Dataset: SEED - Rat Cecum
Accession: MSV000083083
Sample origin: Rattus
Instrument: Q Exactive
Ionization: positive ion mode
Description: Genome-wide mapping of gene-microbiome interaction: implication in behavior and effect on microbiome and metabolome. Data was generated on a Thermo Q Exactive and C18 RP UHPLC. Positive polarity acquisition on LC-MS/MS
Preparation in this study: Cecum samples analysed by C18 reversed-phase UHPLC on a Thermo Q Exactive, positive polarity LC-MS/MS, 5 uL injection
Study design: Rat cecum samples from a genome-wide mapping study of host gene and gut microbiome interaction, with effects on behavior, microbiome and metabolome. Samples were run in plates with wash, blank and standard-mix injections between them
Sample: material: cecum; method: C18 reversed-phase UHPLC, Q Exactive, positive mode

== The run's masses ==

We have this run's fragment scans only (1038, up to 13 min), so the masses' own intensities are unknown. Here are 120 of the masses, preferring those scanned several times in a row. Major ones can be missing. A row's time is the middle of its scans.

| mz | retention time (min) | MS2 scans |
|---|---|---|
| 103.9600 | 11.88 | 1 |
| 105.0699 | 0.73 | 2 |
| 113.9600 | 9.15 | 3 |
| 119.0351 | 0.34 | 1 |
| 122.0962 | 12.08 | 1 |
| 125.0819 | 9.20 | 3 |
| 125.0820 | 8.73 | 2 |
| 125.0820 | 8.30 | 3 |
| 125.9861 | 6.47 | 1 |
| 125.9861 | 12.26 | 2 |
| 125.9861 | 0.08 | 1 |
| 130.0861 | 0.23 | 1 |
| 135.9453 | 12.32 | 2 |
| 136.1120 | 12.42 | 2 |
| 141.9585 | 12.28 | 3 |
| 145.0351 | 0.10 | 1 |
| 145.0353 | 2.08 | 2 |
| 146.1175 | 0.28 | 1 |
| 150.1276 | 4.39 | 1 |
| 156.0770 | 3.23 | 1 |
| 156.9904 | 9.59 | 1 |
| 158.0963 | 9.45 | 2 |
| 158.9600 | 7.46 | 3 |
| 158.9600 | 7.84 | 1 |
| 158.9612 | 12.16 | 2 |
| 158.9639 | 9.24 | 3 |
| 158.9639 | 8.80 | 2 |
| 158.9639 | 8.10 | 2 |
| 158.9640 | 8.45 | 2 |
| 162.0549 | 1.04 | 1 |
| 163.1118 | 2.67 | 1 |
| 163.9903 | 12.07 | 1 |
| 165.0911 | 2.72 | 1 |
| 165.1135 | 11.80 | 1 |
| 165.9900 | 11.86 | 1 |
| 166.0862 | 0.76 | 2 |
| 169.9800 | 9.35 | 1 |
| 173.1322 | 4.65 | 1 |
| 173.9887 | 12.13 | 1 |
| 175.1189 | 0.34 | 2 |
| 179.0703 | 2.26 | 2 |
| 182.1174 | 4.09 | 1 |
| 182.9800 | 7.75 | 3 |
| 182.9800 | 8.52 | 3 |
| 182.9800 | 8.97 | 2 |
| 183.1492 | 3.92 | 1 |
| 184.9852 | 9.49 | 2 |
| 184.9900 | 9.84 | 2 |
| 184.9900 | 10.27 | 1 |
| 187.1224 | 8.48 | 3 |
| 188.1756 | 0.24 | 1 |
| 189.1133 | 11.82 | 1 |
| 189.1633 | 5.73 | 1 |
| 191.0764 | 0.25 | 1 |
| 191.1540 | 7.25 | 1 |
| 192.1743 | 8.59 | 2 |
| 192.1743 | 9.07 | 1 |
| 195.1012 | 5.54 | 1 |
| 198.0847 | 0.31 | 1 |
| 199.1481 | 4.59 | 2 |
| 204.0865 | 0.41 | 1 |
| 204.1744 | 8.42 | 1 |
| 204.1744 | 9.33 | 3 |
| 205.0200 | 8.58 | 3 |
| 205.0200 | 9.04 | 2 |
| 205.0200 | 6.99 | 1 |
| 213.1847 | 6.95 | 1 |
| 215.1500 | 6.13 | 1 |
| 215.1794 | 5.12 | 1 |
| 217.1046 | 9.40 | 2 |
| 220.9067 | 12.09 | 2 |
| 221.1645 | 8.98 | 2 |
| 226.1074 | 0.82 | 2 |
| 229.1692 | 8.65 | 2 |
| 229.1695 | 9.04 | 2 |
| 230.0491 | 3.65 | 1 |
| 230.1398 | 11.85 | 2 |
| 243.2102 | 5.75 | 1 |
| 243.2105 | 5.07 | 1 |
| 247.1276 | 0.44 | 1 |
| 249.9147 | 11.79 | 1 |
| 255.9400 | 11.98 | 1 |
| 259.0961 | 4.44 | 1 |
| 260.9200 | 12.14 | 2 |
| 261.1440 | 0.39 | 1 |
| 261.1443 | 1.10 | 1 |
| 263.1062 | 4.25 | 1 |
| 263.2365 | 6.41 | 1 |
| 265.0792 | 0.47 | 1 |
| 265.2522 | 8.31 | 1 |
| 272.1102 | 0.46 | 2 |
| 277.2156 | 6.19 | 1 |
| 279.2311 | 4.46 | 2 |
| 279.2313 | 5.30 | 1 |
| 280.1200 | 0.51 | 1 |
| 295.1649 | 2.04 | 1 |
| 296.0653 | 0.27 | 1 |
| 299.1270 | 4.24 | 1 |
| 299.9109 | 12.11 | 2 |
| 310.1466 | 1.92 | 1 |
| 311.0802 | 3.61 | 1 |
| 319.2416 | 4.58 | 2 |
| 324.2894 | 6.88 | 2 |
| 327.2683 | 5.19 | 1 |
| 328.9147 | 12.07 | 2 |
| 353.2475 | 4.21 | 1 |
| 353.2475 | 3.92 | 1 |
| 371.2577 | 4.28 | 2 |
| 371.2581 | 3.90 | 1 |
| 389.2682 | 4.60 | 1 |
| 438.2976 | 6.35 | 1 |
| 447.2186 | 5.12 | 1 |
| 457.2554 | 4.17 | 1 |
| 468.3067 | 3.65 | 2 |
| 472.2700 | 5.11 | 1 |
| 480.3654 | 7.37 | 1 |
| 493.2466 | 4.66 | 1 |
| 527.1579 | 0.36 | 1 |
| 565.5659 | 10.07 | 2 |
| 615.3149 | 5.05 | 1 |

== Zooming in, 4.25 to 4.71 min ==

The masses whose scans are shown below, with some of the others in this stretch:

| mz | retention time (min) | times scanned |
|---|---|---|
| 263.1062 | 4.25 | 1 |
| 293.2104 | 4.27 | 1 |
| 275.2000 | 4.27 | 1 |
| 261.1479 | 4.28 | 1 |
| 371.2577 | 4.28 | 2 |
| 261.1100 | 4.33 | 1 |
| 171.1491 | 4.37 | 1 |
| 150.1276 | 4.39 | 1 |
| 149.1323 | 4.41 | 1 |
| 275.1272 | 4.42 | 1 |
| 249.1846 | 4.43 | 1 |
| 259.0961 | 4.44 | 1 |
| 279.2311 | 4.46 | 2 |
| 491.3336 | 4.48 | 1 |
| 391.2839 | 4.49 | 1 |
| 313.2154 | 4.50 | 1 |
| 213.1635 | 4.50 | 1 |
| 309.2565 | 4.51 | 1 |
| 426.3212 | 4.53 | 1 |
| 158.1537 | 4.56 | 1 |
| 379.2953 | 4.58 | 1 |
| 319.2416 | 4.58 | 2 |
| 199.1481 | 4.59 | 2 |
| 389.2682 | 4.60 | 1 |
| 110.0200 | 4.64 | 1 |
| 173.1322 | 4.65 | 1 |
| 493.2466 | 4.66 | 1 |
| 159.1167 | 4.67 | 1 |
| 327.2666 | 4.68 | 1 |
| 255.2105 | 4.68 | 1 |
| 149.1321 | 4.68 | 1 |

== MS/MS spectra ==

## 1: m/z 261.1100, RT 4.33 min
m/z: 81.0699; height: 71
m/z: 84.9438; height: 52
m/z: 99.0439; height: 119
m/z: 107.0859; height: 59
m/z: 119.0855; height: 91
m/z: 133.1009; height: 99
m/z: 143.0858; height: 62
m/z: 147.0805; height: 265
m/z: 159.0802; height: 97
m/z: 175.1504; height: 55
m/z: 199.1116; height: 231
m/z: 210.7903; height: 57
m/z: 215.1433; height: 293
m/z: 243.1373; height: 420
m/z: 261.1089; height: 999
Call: Assigned ions: 159.0802 C11H11O+, 147.0805 C10H11O+, 133.1009 C10H13+, 119.0855 C9H11+, 99.0439 C5H7O2+, 81.0699 C6H9+. C13H18NaO4+; most likely C13H18O4 as [M+Na]+. No structure assigned.

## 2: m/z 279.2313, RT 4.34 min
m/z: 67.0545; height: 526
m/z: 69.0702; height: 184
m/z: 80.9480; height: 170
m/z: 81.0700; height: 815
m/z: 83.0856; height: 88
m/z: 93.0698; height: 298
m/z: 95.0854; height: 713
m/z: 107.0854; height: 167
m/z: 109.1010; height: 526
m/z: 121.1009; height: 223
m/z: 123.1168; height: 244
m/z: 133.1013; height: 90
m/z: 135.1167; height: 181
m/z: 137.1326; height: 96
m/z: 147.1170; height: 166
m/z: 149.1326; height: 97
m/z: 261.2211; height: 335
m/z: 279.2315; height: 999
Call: Composition C18H31O2+; not identified further. (p = 1.00) Class: Fatty Acyls.

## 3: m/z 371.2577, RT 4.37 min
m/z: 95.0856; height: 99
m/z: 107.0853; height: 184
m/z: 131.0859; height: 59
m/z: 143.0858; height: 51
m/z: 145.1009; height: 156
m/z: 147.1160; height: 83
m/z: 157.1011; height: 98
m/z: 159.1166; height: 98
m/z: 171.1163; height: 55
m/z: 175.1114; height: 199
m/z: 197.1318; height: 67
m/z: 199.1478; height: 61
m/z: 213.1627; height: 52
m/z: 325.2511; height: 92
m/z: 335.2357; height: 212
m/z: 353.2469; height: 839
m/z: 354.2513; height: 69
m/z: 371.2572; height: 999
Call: Composition C24H35O3+; not identified further. (p = 0.99). Class: Steroids and steroid derivatives.
Candidates, with the chance of each:
  CC(CCC(=O)O)C1CCC2C3C(=O)C(O)C4CC(O)CCC4(C)C3CCC12C as [M+H-2H2O]+: 0.20
  3-Oxo-5beta-chola-7,9(11)-dien-24-oic Acid, CC(CCC(=O)O)C1CCC2C3=CCC4CC(=O)CCC4(C)C3=CCC21C as [M+H]+: 0.05
  CC(CCC(=O)O)C1CCC2C3C(O)CC4CC(O)CCC4(C)C3C(=O)CC12C as [M+H-2H2O]+: 0.04
  3beta-Hydroxy-7-oxochol-5-en-24-oic Acid, CC(CCC(=O)O)C1CCC2C3C(=O)C=C4CC(O)CCC4(C)C3CCC12C as [M+H-H2O]+: 0.04
  2beta,3beta-Dihydroxy-6-oxo-5alpha-cholan-24-oic Acid, CC(CCC(=O)O)C1CCC2C3CC(=O)C4CC(O)C(O)CC4(C)C3CCC12C as [M+H-2H2O]+: 0.03
  other: 0.64

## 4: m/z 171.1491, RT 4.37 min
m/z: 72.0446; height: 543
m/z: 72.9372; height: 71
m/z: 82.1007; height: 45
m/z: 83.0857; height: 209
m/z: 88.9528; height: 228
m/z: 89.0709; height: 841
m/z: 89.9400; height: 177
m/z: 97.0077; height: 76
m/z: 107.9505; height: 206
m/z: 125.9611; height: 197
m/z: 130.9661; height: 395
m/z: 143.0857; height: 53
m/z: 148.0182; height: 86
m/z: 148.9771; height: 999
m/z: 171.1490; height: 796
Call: Assigned product ions: 89.0709 C3H9N2O+, 83.0857 C6H11+, 72.0446 C3H6NO+. Best ion formula, uncertain: C9H19N2O+.

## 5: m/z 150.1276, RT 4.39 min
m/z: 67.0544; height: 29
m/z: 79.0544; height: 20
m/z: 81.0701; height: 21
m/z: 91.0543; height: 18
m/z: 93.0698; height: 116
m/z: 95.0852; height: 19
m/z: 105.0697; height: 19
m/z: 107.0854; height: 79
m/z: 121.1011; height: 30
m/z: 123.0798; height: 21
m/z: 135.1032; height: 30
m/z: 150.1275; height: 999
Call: Peaks explained: 107.0854 C8H11+, 93.0698 C7H9+. Composition C10H16N+; not identified further. (p = 1.00)

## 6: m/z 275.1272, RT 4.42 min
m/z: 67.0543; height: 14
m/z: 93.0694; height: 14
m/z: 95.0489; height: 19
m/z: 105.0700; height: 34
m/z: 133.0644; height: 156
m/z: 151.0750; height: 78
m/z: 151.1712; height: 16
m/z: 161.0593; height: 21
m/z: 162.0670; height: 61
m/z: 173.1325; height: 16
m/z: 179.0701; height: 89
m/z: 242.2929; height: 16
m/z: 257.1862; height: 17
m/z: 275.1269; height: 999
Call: Assigned product ions: 179.0701 C10H11O3+, 161.0593 C10H9O2+, 151.0750 C9H11O2+, 133.0644 C9H9O+, 105.0700 C8H9+, 95.0489 C6H7O+. Composition C16H19O4+; not identified further. (p = 0.99)

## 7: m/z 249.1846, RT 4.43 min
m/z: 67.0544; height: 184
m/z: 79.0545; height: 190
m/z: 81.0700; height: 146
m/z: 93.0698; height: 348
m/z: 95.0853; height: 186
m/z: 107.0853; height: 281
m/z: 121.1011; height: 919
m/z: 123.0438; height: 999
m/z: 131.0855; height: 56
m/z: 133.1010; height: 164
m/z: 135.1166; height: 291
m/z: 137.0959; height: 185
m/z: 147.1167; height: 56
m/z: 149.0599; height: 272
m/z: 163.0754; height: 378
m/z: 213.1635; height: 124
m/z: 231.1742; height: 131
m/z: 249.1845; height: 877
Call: Composition C16H25O2+; not identified further. (p = 1.00)

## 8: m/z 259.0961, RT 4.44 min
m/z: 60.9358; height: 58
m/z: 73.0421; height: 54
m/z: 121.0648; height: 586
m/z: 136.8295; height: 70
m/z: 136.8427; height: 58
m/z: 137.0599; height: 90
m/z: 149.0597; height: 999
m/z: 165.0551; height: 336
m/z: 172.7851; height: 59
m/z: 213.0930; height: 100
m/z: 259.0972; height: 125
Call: Fragments: 165.0551 C9H9O3+, 149.0597 C9H9O2+, 137.0599 C8H9O2+, 121.0648 C8H9O+. Composition C15H15O4+; not identified further. (p = 1.00) Class: Stilbenes.

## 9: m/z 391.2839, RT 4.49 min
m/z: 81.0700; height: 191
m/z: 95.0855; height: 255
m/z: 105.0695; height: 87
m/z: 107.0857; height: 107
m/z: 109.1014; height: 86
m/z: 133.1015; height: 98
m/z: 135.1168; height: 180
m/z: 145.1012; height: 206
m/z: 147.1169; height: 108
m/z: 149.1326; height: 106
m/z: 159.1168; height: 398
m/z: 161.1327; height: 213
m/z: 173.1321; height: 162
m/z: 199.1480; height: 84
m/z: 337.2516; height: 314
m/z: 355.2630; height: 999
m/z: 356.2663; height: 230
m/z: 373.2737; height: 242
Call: Peaks explained: 373.2737 C24H37O3+, 355.2630 C24H35O2+, 337.2516 C24H33O+, 161.1327 C12H17+, 159.1168 C12H15+, 95.0855 C7H11+. Composition C24H39O4+; not identified further. (p = 1.00) Class: Steroids and steroid derivatives.

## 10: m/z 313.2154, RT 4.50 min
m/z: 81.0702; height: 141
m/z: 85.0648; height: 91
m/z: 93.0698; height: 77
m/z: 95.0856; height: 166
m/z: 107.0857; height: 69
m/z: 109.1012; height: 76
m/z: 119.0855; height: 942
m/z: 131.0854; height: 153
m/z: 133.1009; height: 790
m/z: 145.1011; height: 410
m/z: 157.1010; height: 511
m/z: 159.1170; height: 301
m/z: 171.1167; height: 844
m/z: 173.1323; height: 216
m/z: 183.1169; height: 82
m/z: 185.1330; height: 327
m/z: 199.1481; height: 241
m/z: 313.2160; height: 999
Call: Assigned ions: 171.1167 C13H15+, 157.1010 C12H13+, 133.1009 C10H13+, 119.0855 C9H11+. Best ion formula, uncertain: C21H29O2+. (p = 0.81)

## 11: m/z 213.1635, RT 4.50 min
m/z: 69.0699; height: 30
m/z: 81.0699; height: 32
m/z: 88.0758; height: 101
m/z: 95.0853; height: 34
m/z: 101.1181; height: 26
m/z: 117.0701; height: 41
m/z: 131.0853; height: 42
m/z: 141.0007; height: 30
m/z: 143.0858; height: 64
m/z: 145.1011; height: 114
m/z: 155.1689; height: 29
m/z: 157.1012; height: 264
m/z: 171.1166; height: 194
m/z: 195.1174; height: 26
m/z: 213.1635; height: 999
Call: Composition C16H21+; not identified further. (p = 1.00).
Candidates for C16H22O [M+H-H2O]+, with the chance of each:
  1,4a-dimethyl-2,3,4,9,10,10a-hexahydrophenanthren-1-ol, CC1(O)CCCC2(C)c3ccccc3CCC12: 0.13
  1,1,4a-trimethyl-3,4,9,9a-tetrahydro-2H-fluoren-9-ol, CC1(C)CCCC2(C)c3ccccc3C(O)C12: 0.07
  2,4a-dimethyl-1,3,4,9,10,10a-hexahydrophenanthren-2-ol, CC1(O)CCC2(C)c3ccccc3CCC2C1: 0.05
  other: 0.75

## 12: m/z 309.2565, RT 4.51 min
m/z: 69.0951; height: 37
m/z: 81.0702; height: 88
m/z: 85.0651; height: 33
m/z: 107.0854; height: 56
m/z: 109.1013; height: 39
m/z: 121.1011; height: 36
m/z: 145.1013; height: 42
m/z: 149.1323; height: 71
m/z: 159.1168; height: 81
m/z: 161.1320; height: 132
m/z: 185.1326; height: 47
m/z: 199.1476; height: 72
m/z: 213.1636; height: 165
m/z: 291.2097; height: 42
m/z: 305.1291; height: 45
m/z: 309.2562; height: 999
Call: Best ion formula, uncertain: C23H33+. Another ion of the same compound would help confirm this. (p = 0.69)

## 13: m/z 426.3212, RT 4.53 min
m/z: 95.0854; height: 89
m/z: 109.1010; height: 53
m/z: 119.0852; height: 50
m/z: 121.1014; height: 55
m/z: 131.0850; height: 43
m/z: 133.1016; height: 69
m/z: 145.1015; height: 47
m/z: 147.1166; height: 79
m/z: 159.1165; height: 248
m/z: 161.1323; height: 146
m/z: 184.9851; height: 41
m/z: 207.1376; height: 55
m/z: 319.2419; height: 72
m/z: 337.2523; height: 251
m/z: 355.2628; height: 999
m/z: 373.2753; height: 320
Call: Likely Muricholic acid, CC(CCC(=O)O)C1CCC2C3C(O)C(O)C4CC(O)CCC4(C)C3CCC12C (C24H40O5, [M+NH4]+). (p = 0.70). Class: Steroids and steroid derivatives.
Candidates for C24H40O5 [M+NH4]+, with the chance of each:
  Muricholic acid, CC(CCC(=O)O)C1CCC2C3C(O)C(O)C4CC(O)CCC4(C)C3CCC12C: 0.70
  CC(CCC(=O)O)C1CCC2C3C(O)CC4CC(O)CCC4(C)C3C(O)CC12C: 0.05
  other: 0.25

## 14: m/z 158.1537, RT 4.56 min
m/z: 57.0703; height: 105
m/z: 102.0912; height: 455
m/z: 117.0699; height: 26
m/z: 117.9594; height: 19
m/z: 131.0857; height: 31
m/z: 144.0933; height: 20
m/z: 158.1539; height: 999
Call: Peaks explained: 102.0912 C5H12NO+, 57.0703 C4H9+. C9H20NO+; most likely C9H19NO as [M+H]+. No structure assigned. (p = 0.97)

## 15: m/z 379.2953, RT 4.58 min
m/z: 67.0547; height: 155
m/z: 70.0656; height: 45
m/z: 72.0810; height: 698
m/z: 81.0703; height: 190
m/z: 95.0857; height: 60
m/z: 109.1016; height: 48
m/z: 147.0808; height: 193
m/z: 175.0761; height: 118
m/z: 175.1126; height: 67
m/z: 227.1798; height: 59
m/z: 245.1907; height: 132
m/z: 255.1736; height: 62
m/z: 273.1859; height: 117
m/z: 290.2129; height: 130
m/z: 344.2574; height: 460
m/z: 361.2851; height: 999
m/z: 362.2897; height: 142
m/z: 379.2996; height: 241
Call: Fragments: 361.2851 C22H37N2O2+, 344.2574 C22H34NO2+, 147.0808 C10H11O+, 81.0703 C6H9+, 72.0810 C4H10N+, 67.0547 C5H7+. C22H39N2O3+; most likely C22H38N2O3 as [M+H]+. No structure assigned. (p = 0.90)

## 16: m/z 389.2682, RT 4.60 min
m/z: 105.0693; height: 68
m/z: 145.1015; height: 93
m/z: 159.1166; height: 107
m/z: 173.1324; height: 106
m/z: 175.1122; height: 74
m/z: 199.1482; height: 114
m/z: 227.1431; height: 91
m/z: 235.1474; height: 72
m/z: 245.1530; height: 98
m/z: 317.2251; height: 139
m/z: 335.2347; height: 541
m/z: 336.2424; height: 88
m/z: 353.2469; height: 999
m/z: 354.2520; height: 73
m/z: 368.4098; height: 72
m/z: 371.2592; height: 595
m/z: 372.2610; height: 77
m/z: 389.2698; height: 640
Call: Composition C24H37O4+; not identified further. (p = 1.00) Class: Steroids and steroid derivatives.

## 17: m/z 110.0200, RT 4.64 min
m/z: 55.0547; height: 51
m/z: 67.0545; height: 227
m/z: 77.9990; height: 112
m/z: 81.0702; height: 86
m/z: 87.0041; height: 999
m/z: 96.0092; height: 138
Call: Formula: undetermined. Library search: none.

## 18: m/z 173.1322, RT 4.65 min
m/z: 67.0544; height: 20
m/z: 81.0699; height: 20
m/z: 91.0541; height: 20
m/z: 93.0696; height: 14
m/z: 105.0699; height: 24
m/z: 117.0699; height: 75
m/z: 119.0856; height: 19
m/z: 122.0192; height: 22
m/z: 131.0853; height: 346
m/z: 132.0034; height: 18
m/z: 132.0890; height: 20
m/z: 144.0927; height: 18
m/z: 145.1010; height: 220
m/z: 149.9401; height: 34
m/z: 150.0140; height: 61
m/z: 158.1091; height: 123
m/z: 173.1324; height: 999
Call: Composition C13H17+; not identified further. (p = 1.00)

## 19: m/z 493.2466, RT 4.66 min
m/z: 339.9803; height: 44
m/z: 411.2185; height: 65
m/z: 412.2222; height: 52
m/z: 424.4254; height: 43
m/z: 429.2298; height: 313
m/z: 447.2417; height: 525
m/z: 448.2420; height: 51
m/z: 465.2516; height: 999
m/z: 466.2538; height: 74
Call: Losses from the precursor: CO to 465.2516, CH2O2 to 447.2417, CH2O2 + H2O to 429.2298. Tentative formulas, best first: C32H33N2O3+ 0.24. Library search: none.

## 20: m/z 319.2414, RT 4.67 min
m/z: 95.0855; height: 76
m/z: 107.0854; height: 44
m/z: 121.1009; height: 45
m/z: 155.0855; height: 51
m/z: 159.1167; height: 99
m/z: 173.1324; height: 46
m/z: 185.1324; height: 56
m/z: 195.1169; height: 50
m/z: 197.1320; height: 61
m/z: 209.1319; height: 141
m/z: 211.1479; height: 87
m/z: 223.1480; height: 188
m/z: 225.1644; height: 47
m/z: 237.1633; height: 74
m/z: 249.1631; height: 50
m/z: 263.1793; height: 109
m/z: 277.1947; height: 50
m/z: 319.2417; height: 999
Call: Losses from the precursor: C3H6 to 277.1947, C4H8 to 263.1793. Best ion formula, uncertain: C24H31+. (p = 0.77)

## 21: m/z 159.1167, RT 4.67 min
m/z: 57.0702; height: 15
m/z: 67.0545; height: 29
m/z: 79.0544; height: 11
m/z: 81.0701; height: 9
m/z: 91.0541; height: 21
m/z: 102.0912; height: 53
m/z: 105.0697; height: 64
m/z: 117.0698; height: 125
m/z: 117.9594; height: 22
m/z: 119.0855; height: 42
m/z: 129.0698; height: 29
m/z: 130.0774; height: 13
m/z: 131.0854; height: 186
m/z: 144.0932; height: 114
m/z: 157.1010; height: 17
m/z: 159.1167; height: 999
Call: Peaks explained: 131.0854 C10H11+, 119.0855 C9H11+, 117.0698 C9H9+, 105.0697 C8H9+. Composition C12H15+; not identified further. (p = 1.00)

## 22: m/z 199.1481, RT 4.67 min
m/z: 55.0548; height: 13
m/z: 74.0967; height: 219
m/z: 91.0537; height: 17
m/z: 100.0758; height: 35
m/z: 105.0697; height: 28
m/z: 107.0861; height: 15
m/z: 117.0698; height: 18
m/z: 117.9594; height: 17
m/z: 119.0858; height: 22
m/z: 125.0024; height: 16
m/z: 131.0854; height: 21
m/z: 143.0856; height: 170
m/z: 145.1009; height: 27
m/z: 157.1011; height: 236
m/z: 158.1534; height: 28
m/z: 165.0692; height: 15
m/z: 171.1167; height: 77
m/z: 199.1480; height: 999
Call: Assigned ions: 157.1011 C12H13+, 143.0856 C11H11+. Composition C15H19+; not identified further. (p = 1.00)

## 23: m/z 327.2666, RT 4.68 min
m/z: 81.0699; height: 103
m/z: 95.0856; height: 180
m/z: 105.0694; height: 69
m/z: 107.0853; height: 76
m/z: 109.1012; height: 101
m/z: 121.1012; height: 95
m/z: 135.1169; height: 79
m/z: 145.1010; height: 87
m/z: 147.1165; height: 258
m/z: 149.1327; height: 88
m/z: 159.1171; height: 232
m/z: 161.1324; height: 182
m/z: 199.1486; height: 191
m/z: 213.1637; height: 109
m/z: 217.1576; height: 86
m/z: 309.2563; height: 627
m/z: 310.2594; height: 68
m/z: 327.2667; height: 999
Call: Composition C23H35O+; not identified further. (p = 0.99). Class: Steroids and steroid derivatives.
Candidates, with the chance of each:
  C#CC(C)C1CCC2C3CC=C4CC(O)CCC4(C)C3CCC12C as [M+H]+: 0.11
  C=C1C=CCC23CCC4C(CCC5CC(O)CCC54C)C2CCC13 as [M+H]+: 0.04
  CC12CCC(O)CC1=CCC1C2CCC2(C)C(CCCC=O)CCC12 as [M+H-H2O]+: 0.03
  other: 0.82

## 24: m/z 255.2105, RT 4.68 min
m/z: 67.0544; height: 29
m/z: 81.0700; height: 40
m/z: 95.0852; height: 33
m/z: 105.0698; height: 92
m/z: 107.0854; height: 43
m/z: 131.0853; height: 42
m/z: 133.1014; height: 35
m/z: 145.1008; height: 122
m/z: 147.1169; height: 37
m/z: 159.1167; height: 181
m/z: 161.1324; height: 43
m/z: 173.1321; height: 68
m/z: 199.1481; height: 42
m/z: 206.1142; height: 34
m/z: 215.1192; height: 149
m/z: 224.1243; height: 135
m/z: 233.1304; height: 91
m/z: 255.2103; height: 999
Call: Fragment formulas: 159.1167 C12H15+, 145.1008 C11H13+, 105.0698 C8H9+. Composition C19H27+; not identified further. (p = 0.96).
Candidates, with the chance of each:
  Androsterone, CC12CCC3C(CCC4CC(O)CCC43C)C1CCC2=O as [M+H-2H2O]+: 0.17
  CC12CCCC1C1=CC=C3C=CCCC3(C)C1CC2 as [M+H]+: 0.16
  other: 0.67

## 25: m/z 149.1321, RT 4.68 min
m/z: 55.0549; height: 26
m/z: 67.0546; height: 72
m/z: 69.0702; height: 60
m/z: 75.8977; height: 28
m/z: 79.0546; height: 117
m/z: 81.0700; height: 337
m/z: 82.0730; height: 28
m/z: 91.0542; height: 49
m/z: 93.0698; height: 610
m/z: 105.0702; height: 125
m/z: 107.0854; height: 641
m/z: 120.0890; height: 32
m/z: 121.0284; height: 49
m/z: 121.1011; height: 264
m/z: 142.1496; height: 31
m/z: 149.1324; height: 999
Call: Assigned product ions: 121.1011 C9H13+, 107.0854 C8H11+, 105.0702 C8H9+, 93.0698 C7H9+, 81.0700 C6H9+, 79.0546 C6H7+. Composition C11H17+; not identified further. (p = 1.00)

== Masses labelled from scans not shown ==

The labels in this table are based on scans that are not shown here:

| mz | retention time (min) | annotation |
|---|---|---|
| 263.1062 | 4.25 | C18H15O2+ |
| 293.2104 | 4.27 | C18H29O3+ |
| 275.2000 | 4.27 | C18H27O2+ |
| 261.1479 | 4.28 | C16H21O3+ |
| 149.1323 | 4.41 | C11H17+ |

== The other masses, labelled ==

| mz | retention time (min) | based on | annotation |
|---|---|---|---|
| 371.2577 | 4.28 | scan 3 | C24H35O3+ |
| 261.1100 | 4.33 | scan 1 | probably C13H18O4 [M+Na]+ |
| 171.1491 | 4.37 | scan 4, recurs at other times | tentatively C9H19N2O+ (perhaps background, or a peak's tail) |
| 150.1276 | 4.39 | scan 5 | C10H16N+ |
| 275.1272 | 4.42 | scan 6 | C16H19O4+ |
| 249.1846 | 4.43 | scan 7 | C16H25O2+ |
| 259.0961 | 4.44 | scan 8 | C15H15O4+ |
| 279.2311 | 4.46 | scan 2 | C18H31O2+ |
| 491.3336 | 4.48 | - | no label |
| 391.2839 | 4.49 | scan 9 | C24H39O4+ |
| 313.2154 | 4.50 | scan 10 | tentatively C21H29O2+ |
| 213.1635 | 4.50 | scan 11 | C16H21+ |
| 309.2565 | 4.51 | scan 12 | tentatively C23H33+ |
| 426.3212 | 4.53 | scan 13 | likely Muricholic acid, C24H40O5 [M+NH4]+ |
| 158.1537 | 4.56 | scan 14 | probably C9H19NO [M+H]+ |
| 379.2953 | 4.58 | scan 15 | probably C22H38N2O3 [M+H]+ |
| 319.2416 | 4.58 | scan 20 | tentatively C24H31+ |
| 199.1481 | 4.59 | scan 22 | C15H19+ |
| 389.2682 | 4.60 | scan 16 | C24H37O4+ |
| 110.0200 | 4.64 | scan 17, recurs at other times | no label (perhaps background, or a peak's tail) |
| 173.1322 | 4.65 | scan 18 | C13H17+ |
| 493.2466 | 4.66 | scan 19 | no label |
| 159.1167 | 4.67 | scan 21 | C12H15+ |
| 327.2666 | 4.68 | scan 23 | C23H35O+ |
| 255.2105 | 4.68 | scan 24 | C19H27+ |
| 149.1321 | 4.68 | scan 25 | C11H17+ |